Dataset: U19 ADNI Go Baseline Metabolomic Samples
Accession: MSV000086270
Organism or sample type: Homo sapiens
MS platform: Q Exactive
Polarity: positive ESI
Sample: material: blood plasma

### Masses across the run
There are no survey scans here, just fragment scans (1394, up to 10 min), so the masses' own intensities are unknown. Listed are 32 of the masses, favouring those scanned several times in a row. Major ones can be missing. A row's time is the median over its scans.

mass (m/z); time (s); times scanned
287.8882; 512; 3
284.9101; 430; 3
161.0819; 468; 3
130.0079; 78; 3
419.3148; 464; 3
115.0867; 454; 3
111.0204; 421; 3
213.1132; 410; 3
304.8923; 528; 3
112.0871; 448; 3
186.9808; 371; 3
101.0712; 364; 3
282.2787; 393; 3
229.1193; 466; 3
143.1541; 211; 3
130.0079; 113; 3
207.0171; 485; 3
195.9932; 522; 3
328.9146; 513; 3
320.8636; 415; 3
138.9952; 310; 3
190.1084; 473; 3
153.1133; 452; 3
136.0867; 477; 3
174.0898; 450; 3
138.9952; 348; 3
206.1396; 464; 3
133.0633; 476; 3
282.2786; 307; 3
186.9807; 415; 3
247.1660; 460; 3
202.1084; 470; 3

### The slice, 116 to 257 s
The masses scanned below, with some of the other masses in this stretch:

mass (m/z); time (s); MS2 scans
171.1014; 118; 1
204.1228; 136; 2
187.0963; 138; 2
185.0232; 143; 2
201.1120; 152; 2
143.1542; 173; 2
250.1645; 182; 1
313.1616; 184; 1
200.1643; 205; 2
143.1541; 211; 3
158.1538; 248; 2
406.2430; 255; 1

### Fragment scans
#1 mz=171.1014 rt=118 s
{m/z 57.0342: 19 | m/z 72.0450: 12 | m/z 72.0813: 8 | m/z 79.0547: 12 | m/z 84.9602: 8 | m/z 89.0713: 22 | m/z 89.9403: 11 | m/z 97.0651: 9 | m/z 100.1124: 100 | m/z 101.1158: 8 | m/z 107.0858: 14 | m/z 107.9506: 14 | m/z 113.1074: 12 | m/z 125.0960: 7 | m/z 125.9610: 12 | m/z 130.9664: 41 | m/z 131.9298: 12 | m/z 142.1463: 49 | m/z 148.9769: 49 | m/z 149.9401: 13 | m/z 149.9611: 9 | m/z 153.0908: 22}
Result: Ion C9H15O3+, likely [M+H]+ of C9H14O3; structure open. Much of the strong signal is not assigned to this ion.

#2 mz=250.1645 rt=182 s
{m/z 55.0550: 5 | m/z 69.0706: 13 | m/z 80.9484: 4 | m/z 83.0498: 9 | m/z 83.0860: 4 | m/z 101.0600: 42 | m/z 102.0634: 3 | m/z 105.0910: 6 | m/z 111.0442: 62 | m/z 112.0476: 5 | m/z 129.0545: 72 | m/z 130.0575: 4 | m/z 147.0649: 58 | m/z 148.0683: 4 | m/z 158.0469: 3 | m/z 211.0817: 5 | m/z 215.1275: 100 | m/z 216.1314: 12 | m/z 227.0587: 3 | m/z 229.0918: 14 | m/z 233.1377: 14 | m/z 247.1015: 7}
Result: [M+NH4]+ of C11H20O5; best candidate, uncertain: neopentyl glycol adipate, CC(C)(CO)COC(=O)CCCCC(=O)O. Estimated probability 0.63. Likely class: Hydroxy acids and derivatives.
Fragment ions: 233.1377 C11H21O5+ (loss of NH3) | 215.1275 C11H19O4+ (loss of H2O + NH3) | 147.0649 C6H11O4+ (loss of C5H13NO) | 129.0545 C6H9O3+ | 111.0442 C6H7O2+ | 105.0910 C5H13O2+ (loss of C6H11NO3) | 101.0600 C5H9O2+ (loss of C6H15NO3) | 83.0498 C5H7O+ | 69.0706 C5H9+ (loss of C6H15NO5) | 55.0550 C4H7+ (loss of C7H17NO5)
Chance of each structure for C11H20O5 [M+NH4]+: neopentyl glycol adipate, CC(C)(CO)COC(=O)CCCCC(=O)O: 63% | 6-(2-hydroxypentoxy)-6-oxohexanoic acid, CCCC(O)COC(=O)CCCCC(=O)O: 4% | 6-(3-hydroxypentoxy)-6-oxohexanoic acid, CCC(O)CCOC(=O)CCCCC(=O)O: 4% | 6-(5-hydroxypentoxy)-6-oxohexanoic acid, O=C(O)CCCCC(=O)OCCCCCO: 3% | none of these: 26%

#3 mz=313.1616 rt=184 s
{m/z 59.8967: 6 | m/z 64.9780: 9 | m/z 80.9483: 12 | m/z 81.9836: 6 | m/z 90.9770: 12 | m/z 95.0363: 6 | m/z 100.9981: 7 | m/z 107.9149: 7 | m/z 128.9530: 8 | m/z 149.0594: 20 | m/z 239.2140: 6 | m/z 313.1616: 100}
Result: Ion formula C14H26NaO6+; adduct and structure open. Another ion of the same compound would help confirm this.

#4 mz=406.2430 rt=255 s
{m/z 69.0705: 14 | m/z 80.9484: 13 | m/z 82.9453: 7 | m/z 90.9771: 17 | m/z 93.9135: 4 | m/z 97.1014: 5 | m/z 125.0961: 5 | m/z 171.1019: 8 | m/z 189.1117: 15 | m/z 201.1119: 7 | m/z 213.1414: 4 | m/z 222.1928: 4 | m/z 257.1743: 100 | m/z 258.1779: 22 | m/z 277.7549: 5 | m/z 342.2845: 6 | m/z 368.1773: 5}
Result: By mass alone: 171.1019 C9H15O3+, 125.0961 C8H13O+. Formula candidates: C19H36NO8+, score 0.42.

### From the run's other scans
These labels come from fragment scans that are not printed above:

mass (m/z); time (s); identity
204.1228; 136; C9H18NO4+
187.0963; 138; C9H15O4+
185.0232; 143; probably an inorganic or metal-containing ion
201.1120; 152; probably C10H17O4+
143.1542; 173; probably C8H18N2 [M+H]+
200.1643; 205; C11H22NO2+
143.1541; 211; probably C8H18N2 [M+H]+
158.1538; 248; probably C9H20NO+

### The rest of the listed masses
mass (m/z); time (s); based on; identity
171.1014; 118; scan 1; probably C9H14O3 [M+H]+ (the spectrum may be mixed)
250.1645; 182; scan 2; tentatively neopentyl glycol adipate, C11H20O5 [M+NH4]+, usually a lab contaminant
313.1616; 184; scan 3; probably C14H26NaO6+
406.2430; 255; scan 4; not assigned